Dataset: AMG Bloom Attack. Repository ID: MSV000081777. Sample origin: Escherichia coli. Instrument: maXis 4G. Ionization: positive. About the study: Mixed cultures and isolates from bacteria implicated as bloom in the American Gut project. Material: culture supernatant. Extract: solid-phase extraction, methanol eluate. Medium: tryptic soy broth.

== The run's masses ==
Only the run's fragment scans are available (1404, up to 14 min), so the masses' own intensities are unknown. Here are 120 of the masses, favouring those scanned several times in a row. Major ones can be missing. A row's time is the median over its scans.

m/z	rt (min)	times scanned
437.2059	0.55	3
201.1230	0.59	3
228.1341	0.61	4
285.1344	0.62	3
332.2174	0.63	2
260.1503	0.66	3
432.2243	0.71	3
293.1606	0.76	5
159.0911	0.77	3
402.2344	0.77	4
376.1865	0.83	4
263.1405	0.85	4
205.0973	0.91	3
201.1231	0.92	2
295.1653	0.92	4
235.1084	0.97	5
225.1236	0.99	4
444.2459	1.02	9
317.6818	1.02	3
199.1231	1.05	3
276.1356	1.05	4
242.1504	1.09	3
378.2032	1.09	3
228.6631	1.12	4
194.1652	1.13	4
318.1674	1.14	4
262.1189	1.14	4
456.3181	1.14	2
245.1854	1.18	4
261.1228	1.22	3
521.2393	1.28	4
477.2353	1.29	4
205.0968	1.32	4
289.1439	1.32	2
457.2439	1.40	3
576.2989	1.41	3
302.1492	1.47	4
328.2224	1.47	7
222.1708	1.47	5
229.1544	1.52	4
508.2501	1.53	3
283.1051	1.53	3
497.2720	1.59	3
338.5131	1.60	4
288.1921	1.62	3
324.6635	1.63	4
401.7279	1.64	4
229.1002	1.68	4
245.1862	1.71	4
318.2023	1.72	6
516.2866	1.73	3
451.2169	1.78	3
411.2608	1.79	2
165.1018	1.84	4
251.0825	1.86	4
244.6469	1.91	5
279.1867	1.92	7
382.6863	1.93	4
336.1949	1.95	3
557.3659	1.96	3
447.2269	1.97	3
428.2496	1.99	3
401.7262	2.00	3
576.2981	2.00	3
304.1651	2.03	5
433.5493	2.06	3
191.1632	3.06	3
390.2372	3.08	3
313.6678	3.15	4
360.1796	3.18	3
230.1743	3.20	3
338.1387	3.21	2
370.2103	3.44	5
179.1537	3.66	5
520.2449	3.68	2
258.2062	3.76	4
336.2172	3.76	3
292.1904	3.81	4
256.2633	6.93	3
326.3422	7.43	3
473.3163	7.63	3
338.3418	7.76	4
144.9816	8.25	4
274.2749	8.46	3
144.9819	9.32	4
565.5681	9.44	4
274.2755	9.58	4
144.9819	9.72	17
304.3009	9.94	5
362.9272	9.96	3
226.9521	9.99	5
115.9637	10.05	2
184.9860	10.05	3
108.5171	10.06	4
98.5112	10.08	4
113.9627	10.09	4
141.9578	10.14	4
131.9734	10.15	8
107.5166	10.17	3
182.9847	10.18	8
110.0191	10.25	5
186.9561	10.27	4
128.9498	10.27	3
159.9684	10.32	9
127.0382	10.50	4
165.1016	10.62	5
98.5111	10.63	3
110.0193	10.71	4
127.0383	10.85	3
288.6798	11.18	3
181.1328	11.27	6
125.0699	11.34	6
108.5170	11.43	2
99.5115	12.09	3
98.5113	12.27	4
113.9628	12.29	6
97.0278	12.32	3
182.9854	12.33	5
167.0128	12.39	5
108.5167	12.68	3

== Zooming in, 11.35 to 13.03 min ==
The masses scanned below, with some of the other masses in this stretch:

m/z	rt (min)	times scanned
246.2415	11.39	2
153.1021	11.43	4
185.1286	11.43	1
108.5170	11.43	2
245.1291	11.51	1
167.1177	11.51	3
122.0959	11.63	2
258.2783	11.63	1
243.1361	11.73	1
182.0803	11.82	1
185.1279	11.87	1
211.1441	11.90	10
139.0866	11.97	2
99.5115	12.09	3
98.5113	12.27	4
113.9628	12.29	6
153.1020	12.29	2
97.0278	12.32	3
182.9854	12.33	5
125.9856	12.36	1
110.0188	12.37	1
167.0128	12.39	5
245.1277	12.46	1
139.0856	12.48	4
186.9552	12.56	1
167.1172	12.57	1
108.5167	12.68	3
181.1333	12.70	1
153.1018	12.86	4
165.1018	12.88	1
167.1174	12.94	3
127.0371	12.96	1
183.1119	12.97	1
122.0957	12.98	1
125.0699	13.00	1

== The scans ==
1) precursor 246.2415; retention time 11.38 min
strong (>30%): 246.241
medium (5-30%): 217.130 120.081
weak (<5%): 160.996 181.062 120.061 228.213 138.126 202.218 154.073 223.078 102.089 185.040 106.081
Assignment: Tentative composition C14H32NO2+. This scan alone may not settle the call.

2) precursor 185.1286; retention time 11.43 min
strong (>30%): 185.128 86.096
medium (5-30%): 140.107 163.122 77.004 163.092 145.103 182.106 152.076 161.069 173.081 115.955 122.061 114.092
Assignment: Tentative composition C9H17N2O2+. This scan alone may not settle the call.

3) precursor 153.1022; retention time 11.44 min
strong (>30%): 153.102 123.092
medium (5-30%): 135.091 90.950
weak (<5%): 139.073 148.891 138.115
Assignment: C8H13N2O+; most likely C8H12N2O as [M+H]+. No structure assigned. This scan alone may not settle the call.
Peak assignments: 153.102: C8H13N2O+ (precursor); 135.091: C8H11N2+ (loss of H2O); 123.092: C7H11N2+ (loss of CH2O)

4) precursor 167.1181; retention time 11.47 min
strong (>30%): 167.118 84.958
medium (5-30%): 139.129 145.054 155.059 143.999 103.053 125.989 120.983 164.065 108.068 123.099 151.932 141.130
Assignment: Tentative composition C9H15N2O+. This scan alone may not settle the call.

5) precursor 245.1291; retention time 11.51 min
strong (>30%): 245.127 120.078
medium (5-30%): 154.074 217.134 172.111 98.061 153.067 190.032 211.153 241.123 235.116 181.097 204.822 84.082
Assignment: C14H17N2O2+; most likely C14H16N2O2 as [M+H]+. No structure assigned.

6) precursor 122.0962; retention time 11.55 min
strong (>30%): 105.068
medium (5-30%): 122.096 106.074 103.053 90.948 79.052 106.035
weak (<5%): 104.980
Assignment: The ion is C8H12N+. This scan alone may not settle the call.

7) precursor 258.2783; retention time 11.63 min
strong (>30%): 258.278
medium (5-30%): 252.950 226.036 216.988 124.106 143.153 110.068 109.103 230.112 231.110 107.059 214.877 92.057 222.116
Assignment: Tentative composition C16H36NO+. This scan alone may not settle the call.

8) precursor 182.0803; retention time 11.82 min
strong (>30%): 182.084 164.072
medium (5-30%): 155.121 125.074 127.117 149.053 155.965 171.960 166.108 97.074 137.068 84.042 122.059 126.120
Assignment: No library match. Formula: undetermined. Losses from the precursor: C2H4O2 to 122.059.

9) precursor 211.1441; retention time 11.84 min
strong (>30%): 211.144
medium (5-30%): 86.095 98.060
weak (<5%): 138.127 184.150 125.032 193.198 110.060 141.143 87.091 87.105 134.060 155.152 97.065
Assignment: Tentative composition C11H19N2O2+.
Peak assignments: 211.144: C11H19N2O2+ (precursor); 155.152: C9H19N2+ (loss of C2O2); 138.127: C9H16N+ (loss of C2H3NO2); 134.060: C8H8NO+; 125.032: C5H5N2O2+ (loss of C6H14); 110.060: C6H8NO+; 98.060: C5H8NO+; 97.065: C6H9O+; 87.091: C4H11N2+; 86.095: C5H12N+
Candidates for C11H18N2O2 [M+H]+, with the chance of each: CCCCC1NC(=O)C2CCCN2C1=O (0.09); Cyclo(proline-leucine), CC(C)CC1NC(=O)C2CCCN2C1=O (0.05); not listed (0.86)

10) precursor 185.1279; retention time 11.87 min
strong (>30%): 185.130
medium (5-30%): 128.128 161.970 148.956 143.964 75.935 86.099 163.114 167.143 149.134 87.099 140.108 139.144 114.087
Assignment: Tentative composition C9H17N2O2+. This scan alone may not settle the call.

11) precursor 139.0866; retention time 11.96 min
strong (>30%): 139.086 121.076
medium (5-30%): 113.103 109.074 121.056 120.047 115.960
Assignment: The ion is C7H11N2O+. This scan alone may not settle the call.

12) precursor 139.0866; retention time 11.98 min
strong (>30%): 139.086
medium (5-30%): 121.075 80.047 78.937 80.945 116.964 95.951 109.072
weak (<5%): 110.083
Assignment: C7H11N2O+; most likely C7H10N2O as [M+H]+. No structure assigned.

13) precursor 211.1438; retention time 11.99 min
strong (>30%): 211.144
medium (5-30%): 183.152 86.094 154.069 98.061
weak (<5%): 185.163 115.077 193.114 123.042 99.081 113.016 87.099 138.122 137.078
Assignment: C11H19N2O2+; most likely C11H18N2O2 as [M+H]+. No structure assigned.

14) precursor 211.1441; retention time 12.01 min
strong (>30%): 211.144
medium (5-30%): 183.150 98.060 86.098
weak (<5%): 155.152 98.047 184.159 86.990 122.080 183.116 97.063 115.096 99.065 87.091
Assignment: [M+H]+ of C11H18N2O2; a weak lead is Cyclo(proline-leucine), CC(C)CC1NC(=O)C2CCCN2C1=O or something close to it. Likely class: Carboxylic acids and derivatives.
Peak assignments: 211.144: C11H19N2O2+ (precursor); 183.150: C10H19N2O+ (loss of CO); 155.152: C9H19N2+ (loss of C2O2); 98.060: C5H8NO+; 97.063: C6H9O+; 87.091: C4H11N2+
Candidates for C11H18N2O2 [M+H]+, with the chance of each: Cyclo(proline-leucine), CC(C)CC1NC(=O)C2CCCN2C1=O (0.39); CCCCC1NC(=O)C2CCCN2C1=O (0.09); not listed (0.52)

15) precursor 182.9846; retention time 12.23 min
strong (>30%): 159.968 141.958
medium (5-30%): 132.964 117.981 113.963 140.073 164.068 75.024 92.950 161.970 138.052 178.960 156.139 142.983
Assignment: Reads as inorganic or metal-containing ion. This scan alone may not settle the call.

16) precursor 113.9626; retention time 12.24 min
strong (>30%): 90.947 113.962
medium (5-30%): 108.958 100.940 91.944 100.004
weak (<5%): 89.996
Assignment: Likely iron adduct ion: FeC2H4NO+. This scan alone may not settle the call.

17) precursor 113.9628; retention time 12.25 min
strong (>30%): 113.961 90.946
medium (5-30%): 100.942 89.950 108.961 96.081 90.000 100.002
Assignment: Reads as inorganic or metal-containing ion.

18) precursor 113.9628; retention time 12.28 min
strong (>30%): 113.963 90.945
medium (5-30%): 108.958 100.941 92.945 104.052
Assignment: Likely iron adduct ion: FeC2H4NO+. This scan alone may not settle the call.

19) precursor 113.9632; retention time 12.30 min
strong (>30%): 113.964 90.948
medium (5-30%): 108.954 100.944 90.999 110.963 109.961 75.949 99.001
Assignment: Reads as inorganic or metal-containing ion.

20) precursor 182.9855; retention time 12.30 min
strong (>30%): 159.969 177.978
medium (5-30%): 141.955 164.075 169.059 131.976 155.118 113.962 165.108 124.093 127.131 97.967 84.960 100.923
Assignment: Reads as inorganic or metal-containing ion. This scan alone may not settle the call.

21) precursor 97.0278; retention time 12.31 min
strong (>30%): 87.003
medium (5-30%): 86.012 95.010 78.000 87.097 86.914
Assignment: Tentative composition C5H5O2+. This scan alone may not settle the call. Some main peaks are unassigned, so the spectrum may be mixed.

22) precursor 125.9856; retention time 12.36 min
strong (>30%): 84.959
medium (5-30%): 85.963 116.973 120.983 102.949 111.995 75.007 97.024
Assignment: Reads as inorganic or metal-containing ion. This scan alone may not settle the call.

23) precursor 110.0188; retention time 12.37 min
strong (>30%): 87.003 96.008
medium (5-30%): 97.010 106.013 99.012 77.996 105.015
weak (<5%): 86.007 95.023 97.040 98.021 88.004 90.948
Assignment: Reads as inorganic or metal-containing ion.

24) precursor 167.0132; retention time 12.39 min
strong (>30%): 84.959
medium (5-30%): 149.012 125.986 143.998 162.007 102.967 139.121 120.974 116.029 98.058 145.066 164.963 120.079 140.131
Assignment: Likely manganese adduct ion: MnC6H10NO+.

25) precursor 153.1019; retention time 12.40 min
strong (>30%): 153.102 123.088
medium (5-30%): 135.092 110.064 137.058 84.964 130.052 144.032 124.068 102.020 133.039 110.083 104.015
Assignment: Tentative composition C8H13N2O+. This scan alone may not settle the call.

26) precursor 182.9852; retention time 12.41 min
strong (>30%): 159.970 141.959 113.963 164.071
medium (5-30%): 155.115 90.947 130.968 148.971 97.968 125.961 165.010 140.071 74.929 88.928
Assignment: Reads as inorganic or metal-containing ion. This scan alone may not settle the call.

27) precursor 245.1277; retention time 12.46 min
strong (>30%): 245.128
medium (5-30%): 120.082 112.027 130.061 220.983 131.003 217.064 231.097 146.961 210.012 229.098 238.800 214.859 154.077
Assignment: The ion is C14H17N2O2+. This scan alone may not settle the call.

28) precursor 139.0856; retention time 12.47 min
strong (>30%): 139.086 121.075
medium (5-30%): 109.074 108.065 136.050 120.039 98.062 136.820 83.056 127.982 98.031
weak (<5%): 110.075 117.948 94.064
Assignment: The ion is C7H11N2O+. This scan alone may not settle the call.

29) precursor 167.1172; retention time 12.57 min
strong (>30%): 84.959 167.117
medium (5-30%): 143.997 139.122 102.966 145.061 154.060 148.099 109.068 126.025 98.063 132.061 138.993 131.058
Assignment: Tentative composition C9H15N2O+. This scan alone may not settle the call. Some main peaks are unassigned, so the spectrum may be mixed.

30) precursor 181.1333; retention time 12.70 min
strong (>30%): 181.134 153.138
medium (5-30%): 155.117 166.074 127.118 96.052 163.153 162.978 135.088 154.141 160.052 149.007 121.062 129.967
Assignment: Tentative composition C10H17N2O+.

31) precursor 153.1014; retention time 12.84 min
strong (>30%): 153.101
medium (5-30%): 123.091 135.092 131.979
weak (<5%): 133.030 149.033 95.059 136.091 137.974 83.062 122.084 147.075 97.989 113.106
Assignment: Tentative composition C8H13N2O+.
Peak assignments: 153.101: C8H13N2O+ (precursor); 135.092: C8H11N2+ (loss of H2O); 123.091: C7H11N2+ (loss of CH2O); 95.059: C5H7N2+ (loss of C3H6O); 83.062: C4H7N2+ (loss of C4H6O)
Candidates for C8H12N2O [M+H]+, with the chance of each: CCc1cncc(CCO)n1 (in silico) (0.06); CCc1cnc(CCO)cn1 (in silico) (0.04); Cc1cnc(CCO)c(C)n1 (in silico) (0.03); not listed (0.87)

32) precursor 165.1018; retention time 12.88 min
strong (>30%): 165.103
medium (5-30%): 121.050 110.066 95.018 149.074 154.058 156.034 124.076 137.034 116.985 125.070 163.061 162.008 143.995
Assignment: Tentative composition C9H13N2O+. This scan alone may not settle the call.

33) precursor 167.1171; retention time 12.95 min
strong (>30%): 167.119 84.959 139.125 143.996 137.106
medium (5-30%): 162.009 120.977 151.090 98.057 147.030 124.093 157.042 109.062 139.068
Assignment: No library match. Formula: undetermined. Losses from the precursor: CH2O to 137.106.

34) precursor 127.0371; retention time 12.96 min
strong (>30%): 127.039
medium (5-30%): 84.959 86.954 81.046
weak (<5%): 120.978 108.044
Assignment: Reads as inorganic or metal-containing ion. This scan alone may not settle the call.

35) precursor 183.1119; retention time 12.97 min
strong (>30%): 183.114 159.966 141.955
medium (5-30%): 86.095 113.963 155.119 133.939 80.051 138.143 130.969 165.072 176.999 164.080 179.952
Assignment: Tentative composition C9H15N2O2+. This scan alone may not settle the call.

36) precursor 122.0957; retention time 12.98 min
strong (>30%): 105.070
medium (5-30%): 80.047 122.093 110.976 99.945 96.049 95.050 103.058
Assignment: The ion is C8H12N+. This scan alone may not settle the call.
Peak assignments: 105.070: C8H9+ (loss of NH3)

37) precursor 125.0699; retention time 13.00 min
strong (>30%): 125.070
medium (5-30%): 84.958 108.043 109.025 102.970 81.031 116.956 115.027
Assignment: Tentative composition C6H9N2O+. This scan alone may not settle the call.

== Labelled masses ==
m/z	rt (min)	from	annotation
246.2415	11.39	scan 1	tentatively C14H32NO2+
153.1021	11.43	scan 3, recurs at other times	probably C8H12N2O [M+H]+ (perhaps background, or a peak's tail)
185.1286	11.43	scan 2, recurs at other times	tentatively C9H17N2O2+ (perhaps background, or a peak's tail)
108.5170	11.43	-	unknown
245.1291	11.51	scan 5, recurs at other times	probably C14H16N2O2 [M+H]+ (perhaps background, or a peak's tail)
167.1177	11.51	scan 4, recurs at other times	tentatively C9H15N2O+ (perhaps background, or a peak's tail)
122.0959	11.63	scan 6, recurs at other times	probably C8H12N+ (perhaps background, or a peak's tail)
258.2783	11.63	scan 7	tentatively C16H36NO+
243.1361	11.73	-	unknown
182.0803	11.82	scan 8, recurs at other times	unknown (perhaps background, or a peak's tail)
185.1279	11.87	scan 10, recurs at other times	tentatively C9H17N2O2+ (perhaps background, or a peak's tail)
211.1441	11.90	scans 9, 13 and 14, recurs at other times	tentatively Cyclo(proline-leucine) or an isomer, C11H18N2O2 [M+H]+ (perhaps background, or a peak's tail)
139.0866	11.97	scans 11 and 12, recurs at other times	probably C7H10N2O [M+H]+ (perhaps background, or a peak's tail)
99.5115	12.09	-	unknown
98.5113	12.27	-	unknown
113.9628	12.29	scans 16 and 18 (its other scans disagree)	probably an iron adduct ion
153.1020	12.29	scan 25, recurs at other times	tentatively C8H13N2O+ (perhaps background, or a peak's tail)
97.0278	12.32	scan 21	tentatively C5H5O2+ (the spectrum may be mixed)
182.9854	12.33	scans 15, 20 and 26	probably an inorganic or metal-containing ion
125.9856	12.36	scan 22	probably an inorganic or metal-containing ion
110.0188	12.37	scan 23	probably an inorganic or metal-containing ion
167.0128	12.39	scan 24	probably a manganese adduct ion
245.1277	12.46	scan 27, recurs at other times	probably C14H17N2O2+ (perhaps background, or a peak's tail)
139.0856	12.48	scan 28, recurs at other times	probably C7H11N2O+ (perhaps background, or a peak's tail)
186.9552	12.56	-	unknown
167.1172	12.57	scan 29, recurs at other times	tentatively C9H15N2O+ (the spectrum may be mixed) (perhaps background, or a peak's tail)
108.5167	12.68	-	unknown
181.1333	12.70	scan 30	tentatively C10H17N2O+
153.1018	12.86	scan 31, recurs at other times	tentatively C8H13N2O+ (perhaps background, or a peak's tail)
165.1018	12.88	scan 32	tentatively C9H13N2O+
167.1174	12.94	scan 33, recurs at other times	unknown (perhaps background, or a peak's tail)
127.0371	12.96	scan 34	probably an inorganic or metal-containing ion
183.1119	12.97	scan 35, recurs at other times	tentatively C9H15N2O2+ (perhaps background, or a peak's tail)
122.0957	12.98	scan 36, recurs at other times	probably C8H12N+ (perhaps background, or a peak's tail)
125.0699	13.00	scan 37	tentatively C6H9N2O+